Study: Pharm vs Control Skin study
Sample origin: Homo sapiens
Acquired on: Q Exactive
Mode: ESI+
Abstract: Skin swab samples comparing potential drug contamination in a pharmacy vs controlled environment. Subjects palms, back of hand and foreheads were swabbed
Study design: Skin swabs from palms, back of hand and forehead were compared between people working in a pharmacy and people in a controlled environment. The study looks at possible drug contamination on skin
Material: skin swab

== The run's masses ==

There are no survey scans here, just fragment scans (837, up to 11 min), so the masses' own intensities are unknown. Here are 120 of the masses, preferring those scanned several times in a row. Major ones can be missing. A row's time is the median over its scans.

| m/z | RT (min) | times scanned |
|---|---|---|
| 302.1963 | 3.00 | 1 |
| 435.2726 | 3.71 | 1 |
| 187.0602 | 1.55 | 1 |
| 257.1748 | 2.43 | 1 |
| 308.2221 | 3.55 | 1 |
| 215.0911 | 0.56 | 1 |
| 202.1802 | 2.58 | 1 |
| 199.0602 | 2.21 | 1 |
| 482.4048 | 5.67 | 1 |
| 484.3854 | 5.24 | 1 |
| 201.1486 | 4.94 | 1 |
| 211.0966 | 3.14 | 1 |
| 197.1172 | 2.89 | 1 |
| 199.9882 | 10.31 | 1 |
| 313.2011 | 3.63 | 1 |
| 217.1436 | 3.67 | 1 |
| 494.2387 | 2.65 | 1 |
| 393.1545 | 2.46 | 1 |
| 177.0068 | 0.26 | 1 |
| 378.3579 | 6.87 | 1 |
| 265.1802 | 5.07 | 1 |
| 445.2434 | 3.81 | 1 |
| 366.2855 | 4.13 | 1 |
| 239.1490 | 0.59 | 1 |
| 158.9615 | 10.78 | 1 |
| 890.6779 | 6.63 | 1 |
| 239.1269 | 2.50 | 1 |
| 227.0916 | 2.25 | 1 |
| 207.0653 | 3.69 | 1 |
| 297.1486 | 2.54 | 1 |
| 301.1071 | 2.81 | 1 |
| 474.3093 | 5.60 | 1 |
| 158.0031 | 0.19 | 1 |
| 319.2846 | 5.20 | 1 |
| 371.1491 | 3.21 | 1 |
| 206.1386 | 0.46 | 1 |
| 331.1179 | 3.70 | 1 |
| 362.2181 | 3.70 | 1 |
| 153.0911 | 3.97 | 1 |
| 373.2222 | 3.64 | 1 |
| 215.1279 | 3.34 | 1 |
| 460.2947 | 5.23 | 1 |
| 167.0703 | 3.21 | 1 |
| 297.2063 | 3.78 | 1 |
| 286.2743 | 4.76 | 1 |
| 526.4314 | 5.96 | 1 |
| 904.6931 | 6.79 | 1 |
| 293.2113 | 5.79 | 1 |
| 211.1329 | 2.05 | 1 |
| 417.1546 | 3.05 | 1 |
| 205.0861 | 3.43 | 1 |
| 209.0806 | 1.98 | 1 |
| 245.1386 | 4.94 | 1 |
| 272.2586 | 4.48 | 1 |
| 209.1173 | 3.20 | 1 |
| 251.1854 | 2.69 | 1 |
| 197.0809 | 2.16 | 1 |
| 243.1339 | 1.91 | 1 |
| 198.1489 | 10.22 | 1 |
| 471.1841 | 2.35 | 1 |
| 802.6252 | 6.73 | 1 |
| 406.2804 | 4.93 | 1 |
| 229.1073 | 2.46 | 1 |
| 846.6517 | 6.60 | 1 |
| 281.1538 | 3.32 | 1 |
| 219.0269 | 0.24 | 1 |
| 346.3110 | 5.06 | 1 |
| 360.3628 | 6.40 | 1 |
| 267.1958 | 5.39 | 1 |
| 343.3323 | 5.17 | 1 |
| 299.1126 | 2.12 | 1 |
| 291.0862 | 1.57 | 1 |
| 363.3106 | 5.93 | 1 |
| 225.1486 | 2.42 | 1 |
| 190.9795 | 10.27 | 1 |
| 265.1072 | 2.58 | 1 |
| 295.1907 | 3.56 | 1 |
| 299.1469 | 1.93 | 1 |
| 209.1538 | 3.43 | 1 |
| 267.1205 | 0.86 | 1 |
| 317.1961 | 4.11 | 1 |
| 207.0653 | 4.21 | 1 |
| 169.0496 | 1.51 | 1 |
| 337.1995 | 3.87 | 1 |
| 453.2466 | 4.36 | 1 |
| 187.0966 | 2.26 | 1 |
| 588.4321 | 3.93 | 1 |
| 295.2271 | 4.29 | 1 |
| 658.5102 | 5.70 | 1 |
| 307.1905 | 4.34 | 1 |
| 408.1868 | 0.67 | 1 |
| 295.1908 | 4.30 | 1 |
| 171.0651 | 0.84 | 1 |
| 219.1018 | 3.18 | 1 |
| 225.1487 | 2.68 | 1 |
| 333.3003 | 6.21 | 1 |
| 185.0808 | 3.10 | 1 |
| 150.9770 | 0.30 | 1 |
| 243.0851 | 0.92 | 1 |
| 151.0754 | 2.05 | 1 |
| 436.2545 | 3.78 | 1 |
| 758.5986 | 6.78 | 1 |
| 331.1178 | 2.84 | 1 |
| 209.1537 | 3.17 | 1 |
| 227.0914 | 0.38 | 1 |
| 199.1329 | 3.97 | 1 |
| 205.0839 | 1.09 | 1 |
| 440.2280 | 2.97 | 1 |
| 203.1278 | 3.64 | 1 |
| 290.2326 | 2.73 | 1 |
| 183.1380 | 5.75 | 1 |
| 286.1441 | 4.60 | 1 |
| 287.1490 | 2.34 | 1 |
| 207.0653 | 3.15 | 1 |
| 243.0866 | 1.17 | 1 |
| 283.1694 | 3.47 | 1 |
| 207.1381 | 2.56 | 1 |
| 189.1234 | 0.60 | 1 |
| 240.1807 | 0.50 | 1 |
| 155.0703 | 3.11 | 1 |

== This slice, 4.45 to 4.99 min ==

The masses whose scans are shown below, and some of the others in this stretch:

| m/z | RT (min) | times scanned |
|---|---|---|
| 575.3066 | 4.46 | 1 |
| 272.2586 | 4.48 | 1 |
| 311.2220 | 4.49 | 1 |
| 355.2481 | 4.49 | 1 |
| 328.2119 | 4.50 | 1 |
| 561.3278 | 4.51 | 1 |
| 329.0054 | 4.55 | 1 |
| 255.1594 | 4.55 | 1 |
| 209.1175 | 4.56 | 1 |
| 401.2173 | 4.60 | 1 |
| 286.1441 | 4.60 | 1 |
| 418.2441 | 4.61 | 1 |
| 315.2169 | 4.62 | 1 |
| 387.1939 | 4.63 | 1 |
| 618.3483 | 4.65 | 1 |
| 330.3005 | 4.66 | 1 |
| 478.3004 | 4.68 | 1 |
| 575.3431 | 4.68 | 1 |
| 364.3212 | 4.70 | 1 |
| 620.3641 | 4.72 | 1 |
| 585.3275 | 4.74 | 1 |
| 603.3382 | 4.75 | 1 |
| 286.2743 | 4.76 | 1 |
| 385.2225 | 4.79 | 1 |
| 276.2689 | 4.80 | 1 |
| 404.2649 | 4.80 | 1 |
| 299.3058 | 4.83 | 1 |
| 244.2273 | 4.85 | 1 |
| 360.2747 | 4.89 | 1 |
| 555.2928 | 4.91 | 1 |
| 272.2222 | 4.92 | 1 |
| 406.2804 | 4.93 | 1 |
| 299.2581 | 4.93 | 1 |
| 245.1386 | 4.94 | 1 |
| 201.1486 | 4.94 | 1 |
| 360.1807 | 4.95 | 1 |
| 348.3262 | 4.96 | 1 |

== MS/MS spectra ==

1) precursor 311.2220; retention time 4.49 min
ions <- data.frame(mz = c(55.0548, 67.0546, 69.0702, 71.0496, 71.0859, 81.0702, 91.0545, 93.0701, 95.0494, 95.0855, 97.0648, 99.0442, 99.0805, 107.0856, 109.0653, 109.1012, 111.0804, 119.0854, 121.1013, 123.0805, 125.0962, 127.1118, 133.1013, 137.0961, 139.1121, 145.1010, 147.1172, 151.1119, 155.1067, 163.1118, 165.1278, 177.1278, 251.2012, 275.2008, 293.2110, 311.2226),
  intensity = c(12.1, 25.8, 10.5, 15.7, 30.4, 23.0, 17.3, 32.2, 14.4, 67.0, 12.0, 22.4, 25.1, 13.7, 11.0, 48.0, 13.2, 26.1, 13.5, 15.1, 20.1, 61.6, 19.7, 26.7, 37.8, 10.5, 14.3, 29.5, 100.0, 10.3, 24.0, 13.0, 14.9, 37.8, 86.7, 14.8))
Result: Composition C18H31O4+; not identified further.

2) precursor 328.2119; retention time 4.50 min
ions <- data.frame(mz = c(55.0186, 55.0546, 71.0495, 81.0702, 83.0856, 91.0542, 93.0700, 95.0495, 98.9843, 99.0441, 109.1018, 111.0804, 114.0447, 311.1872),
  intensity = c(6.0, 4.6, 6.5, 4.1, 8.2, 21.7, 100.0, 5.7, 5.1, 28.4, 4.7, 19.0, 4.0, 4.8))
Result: Fragments: 111.0804 C7H11O+, 99.0441 C5H7O2+, 93.0700 C7H9+, 91.0542 C7H7+. Composition C17H30NO5+; not identified further.

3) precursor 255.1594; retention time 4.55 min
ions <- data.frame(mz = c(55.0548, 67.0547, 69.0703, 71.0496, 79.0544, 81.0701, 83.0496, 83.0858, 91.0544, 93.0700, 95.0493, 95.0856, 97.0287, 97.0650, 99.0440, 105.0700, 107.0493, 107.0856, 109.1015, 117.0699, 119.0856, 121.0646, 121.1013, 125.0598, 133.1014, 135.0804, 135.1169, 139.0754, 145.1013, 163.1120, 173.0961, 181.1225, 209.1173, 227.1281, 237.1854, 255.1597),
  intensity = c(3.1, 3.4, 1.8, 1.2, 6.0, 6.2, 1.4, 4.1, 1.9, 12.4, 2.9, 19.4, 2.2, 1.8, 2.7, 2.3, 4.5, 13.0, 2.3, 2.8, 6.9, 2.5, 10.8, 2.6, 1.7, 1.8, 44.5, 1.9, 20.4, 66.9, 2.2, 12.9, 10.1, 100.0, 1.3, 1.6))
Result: Assigned product ions: 227.1281 C12H19O4+, 163.1120 C11H15O+, 145.1013 C11H13+, 135.1169 C10H15+, 107.0856 C8H11+, 95.0856 C7H11+. Likely formula C14H22O4 ([M+H]+, ion C14H23O4+).

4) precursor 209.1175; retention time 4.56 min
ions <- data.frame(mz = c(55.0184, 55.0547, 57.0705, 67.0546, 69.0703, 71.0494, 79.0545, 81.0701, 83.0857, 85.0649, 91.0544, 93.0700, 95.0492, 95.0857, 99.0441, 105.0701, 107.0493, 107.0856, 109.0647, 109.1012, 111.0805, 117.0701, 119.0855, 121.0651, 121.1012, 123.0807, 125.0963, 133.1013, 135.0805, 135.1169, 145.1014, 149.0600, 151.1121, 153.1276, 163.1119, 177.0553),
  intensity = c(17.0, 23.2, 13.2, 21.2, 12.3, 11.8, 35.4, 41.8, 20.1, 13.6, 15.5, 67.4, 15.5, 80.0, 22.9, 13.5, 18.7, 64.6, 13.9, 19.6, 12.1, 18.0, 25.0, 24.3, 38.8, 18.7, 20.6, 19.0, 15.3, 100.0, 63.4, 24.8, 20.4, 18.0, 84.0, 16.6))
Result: Fragment formulas: 163.1119 C11H15O+, 135.1169 C10H15+, 95.0857 C7H11+, 93.0700 C7H9+. Level 3: related to the [M+H]+ ion of Dihydroactinidiolide, CC1(C)CCCC2(C)OC(=O)C=C12, with +CO (+27.9949 Da). (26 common, 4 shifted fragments) Formula C12H16O3, [M+H]+. The link is tentative.

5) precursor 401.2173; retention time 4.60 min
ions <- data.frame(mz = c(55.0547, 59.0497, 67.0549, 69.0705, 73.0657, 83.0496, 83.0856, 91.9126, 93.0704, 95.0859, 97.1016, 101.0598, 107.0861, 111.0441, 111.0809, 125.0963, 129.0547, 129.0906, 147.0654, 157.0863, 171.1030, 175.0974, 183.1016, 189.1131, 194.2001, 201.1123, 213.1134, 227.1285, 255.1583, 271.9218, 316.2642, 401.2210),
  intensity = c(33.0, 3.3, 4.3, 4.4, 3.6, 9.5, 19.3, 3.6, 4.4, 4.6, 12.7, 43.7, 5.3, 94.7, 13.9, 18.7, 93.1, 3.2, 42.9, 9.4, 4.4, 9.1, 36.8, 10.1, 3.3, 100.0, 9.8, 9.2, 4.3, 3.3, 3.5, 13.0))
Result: Fragments: 201.1123 C10H17O4+, 111.0441 C6H7O2+. Composition C20H33O8+; not identified further.

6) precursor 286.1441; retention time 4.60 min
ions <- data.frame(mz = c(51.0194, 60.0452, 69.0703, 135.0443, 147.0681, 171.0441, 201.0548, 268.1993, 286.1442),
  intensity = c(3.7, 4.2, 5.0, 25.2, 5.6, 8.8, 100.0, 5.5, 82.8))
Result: Fragment formulas: 201.0548 C12H9O3+, 171.0441 C11H7O2+, 135.0443 C8H7O2+. Composition C17H20NO3+; not identified further. Likely class: Benzodioxoles.

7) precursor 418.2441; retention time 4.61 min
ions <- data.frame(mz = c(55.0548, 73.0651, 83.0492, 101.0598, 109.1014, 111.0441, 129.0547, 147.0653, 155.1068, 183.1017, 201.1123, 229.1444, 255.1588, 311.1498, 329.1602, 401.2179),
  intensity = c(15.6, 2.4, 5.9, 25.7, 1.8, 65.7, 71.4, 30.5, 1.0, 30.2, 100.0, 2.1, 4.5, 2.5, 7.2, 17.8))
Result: Peaks explained: 201.1123 C10H17O4+, 129.0547 C6H9O3+, 111.0441 C6H7O2+. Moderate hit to (AA-BD)2 cylic, O=C1CCCCC(=O)OCCCCOC(=O)CCCCC(=O)OCCCCO1; C20H32O8 as [M+NH4]+. The formula is firmer than the structure.

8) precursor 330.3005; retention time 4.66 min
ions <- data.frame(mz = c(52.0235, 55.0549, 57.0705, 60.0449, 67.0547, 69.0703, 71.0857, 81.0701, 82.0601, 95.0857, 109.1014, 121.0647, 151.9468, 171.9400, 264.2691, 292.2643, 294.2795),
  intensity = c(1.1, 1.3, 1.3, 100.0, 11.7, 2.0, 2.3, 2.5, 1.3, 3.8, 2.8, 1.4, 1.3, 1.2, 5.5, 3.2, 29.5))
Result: Assigned ions: 294.2795 C19H36NO+, 264.2691 C18H34N+, 67.0547 C5H7+, 60.0449 C2H6NO+. Likely formula C19H39NO3 ([M+H]+, ion C19H40NO3+).
Ranked candidates for C19H39NO3 [M+H]+:
Penaresidin A, CCC(C)C(O)CCCCCCCCCCC1NC(CO)C1O, p=0.06
CCC(C)CC(O)CCCCCCCCCC1NC(CO)C1O, p=0.04
none of these, p=0.90

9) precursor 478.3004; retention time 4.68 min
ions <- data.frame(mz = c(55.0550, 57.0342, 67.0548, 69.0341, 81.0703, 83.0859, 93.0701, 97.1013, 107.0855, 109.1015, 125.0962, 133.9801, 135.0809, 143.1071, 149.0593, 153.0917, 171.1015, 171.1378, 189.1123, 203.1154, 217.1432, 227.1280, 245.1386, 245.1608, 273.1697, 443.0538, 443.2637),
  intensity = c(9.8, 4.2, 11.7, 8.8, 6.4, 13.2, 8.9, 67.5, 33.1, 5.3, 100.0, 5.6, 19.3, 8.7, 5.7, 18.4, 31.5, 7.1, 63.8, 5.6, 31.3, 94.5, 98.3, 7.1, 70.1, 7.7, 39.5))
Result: Fragment formulas: 273.1697 C14H25O5+, 245.1386 C12H21O5+, 227.1280 C12H19O4+, 125.0962 C8H13O+. Likely formula C23H40O9 ([M+NH4]+, ion C23H44NO9+). Likely class: Glycerolipids.
Ranked candidates for C23H40O9 [M+NH4]+:
CCOC(=O)CCCCCCCC(=O)OCC(O)COC(=O)CCCCCCCC(=O)O (in silico), p=0.08
CCOC(=O)CCCCCCCC(=O)OCC(CO)OC(=O)CCCCCCCC(=O)O (in silico), p=0.06
CCOC(=O)CCCCCCCC(=O)OC(CO)COC(=O)CCCCCCCC(=O)O (in silico), p=0.03
none of these, p=0.83

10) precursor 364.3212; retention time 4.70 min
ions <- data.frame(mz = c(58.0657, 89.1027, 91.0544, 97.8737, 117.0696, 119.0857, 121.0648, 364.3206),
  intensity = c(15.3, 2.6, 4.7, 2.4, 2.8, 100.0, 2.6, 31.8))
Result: Assigned ions: 119.0857 C9H11+, 58.0657 C3H8N+. Composition C23H42NO2+; not identified further. Likely class: Benzene and substituted derivatives.

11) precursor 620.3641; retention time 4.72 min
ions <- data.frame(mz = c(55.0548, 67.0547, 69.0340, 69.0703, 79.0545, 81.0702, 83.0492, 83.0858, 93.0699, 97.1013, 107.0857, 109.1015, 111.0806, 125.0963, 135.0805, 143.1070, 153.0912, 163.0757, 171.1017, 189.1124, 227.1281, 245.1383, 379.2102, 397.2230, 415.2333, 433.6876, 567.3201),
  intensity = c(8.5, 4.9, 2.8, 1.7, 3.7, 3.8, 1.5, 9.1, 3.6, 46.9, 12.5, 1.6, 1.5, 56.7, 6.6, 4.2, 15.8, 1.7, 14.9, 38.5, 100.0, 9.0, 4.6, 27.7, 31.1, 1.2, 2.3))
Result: Assigned ions: 415.2333 C21H35O8+, 397.2230 C21H33O7+, 227.1281 C12H19O4+, 189.1124 C9H17O4+, 125.0963 C8H13O+, 97.1013 C7H13+. Tentative composition C30H54NO12+.

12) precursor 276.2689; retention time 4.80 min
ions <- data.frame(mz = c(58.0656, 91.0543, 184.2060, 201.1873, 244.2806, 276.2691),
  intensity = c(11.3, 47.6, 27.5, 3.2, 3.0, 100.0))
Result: Composition C19H34N+; not identified further. Likely class: Benzene and substituted derivatives.

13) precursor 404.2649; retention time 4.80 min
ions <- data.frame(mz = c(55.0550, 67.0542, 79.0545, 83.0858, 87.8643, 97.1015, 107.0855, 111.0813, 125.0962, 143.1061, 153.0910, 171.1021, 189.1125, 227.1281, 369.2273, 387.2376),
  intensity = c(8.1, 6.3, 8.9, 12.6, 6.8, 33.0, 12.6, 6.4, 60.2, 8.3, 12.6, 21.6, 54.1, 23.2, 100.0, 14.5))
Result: Likely formula C20H34O7 ([M+NH4]+, ion C20H38NO7+).

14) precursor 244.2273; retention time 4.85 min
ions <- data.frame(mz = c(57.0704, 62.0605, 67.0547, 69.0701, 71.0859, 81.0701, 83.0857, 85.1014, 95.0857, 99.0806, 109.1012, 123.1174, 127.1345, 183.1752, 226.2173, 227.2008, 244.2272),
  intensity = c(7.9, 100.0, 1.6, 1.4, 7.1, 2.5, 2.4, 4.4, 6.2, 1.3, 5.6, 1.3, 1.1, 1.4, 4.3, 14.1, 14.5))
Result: Losses: H3N (ammonia) to 227.2008. Neutral formula C14H29NO2 ([M+H]+); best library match N-lauroylethanolamine, SMILES CCCCCCCCCCCC(=O)NCCO. The spectrum does not place double bonds or branches. Compound class: Organic nitrogen compounds > Organonitrogen compounds.

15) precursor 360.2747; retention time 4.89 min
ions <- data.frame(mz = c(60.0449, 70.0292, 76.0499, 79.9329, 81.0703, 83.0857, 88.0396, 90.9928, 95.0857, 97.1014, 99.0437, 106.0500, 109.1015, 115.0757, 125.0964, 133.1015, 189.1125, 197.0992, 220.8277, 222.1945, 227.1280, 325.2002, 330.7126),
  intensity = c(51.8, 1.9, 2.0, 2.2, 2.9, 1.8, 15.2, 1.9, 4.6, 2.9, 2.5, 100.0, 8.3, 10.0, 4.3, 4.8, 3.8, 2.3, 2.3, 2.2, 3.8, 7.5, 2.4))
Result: Assigned product ions: 106.0500 C3H8NO3+, 88.0396 C3H6NO2+, 60.0449 C2H6NO+. Likely formula C19H37NO5 ([M+H]+, ion C19H38NO5+). Likely class: Carboxylic acids and derivatives.
Ranked candidates for C19H37NO5 [M+H]+:
O=C(CCCCCCCCCCCCCCCO)NC(CO)C(=O)O (in silico), p=0.10
3-hydroxyhexadecanoyl serine, CCCCCCCCCCCCCC(O)CC(=O)NC(CO)C(=O)O (in silico), p=0.04
none of these, p=0.86

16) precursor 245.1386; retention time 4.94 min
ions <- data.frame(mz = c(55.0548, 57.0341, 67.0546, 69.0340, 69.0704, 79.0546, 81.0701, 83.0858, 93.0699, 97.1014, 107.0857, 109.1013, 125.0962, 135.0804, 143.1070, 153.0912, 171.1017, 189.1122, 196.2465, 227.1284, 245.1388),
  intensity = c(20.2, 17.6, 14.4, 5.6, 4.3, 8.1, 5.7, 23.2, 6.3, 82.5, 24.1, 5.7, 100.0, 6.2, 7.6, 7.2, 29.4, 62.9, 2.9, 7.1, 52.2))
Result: Assigned ions: 189.1122 C9H17O4+, 171.1017 C9H15O3+, 125.0962 C8H13O+, 97.1014 C7H13+. Composition C12H21O5+; not identified further.

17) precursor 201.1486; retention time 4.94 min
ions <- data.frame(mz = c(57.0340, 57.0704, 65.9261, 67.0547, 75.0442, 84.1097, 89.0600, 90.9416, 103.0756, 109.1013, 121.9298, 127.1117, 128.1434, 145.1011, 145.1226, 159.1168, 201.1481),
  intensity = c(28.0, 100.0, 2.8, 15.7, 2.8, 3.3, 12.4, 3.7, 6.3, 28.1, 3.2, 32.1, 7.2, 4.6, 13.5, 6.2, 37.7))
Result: Peaks explained: 127.1117 C8H15O+, 109.1013 C8H13+, 57.0704 C4H9+, 57.0340 C3H5O+. Composition C11H21O3+; not identified further.

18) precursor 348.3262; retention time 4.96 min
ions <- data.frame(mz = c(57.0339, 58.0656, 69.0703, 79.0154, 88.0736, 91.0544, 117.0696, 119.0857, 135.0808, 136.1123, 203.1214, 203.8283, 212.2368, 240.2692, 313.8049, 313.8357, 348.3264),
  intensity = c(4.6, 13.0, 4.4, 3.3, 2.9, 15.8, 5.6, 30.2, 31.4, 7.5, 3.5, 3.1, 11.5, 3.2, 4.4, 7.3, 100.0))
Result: Fragments: 135.0808 C9H11O+, 119.0857 C9H11+, 91.0544 C7H7+. Composition C23H42NO+; not identified further. Likely class: Benzene and substituted derivatives.

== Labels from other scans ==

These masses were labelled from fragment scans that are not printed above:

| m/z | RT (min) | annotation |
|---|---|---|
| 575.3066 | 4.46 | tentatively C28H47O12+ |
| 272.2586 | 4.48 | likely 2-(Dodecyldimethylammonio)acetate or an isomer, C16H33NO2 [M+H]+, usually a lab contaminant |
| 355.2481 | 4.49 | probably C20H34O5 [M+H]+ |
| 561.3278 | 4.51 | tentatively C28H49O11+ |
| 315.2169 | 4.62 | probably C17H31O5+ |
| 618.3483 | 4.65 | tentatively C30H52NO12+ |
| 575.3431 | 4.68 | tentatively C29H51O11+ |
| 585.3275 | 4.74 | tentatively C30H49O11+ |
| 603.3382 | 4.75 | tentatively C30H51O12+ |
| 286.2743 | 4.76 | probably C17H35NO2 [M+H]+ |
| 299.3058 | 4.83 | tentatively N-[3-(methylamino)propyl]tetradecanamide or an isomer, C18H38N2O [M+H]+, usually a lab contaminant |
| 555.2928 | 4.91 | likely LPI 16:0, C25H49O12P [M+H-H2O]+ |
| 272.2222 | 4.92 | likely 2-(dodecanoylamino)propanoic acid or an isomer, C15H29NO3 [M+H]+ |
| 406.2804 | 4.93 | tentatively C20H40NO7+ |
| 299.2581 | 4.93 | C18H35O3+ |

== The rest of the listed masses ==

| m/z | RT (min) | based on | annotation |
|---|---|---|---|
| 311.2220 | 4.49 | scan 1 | C18H31O4+ |
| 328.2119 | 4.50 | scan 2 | C17H30NO5+ |
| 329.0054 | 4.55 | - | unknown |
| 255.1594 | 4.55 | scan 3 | probably C14H22O4 [M+H]+ |
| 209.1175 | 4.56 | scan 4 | probably C12H16O3 [M+H]+ |
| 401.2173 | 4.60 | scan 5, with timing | probably [M+H]+ of the molecule that gives 418.2441 (tentatively (AA-BD)2 cylic or an isomer), usually a lab contaminant |
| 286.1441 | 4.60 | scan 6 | C17H20NO3+ |
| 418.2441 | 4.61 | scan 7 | tentatively (AA-BD)2 cylic or an isomer, C20H32O8 [M+NH4]+, usually a lab contaminant |
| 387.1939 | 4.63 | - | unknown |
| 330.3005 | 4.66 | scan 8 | probably C19H39NO3 [M+H]+ |
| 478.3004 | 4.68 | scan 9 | probably C23H40O9 [M+NH4]+ |
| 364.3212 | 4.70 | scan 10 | C23H42NO2+ |
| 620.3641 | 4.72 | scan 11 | tentatively C30H54NO12+ |
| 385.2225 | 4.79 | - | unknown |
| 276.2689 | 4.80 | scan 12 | C19H34N+ |
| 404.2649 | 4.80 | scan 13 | probably C20H34O7 [M+NH4]+ |
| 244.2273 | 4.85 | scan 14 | putatively N-lauroylethanolamine or an isomer, C14H29NO2 [M+H]+ |
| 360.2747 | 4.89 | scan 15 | probably C19H37NO5 [M+H]+ |
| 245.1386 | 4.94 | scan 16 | C12H21O5+ |
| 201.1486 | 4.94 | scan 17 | C11H21O3+ |
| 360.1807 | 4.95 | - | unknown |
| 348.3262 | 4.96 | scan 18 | C23H42NO+ |

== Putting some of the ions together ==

- At 4.61 min, 2 masses probably come from one molecule, tentatively (AA-BD)2 cylic or an isomer (C20H32O8), usually a lab contaminant: 418.2441 [M+NH4]+ and 401.2173 [M+H]+.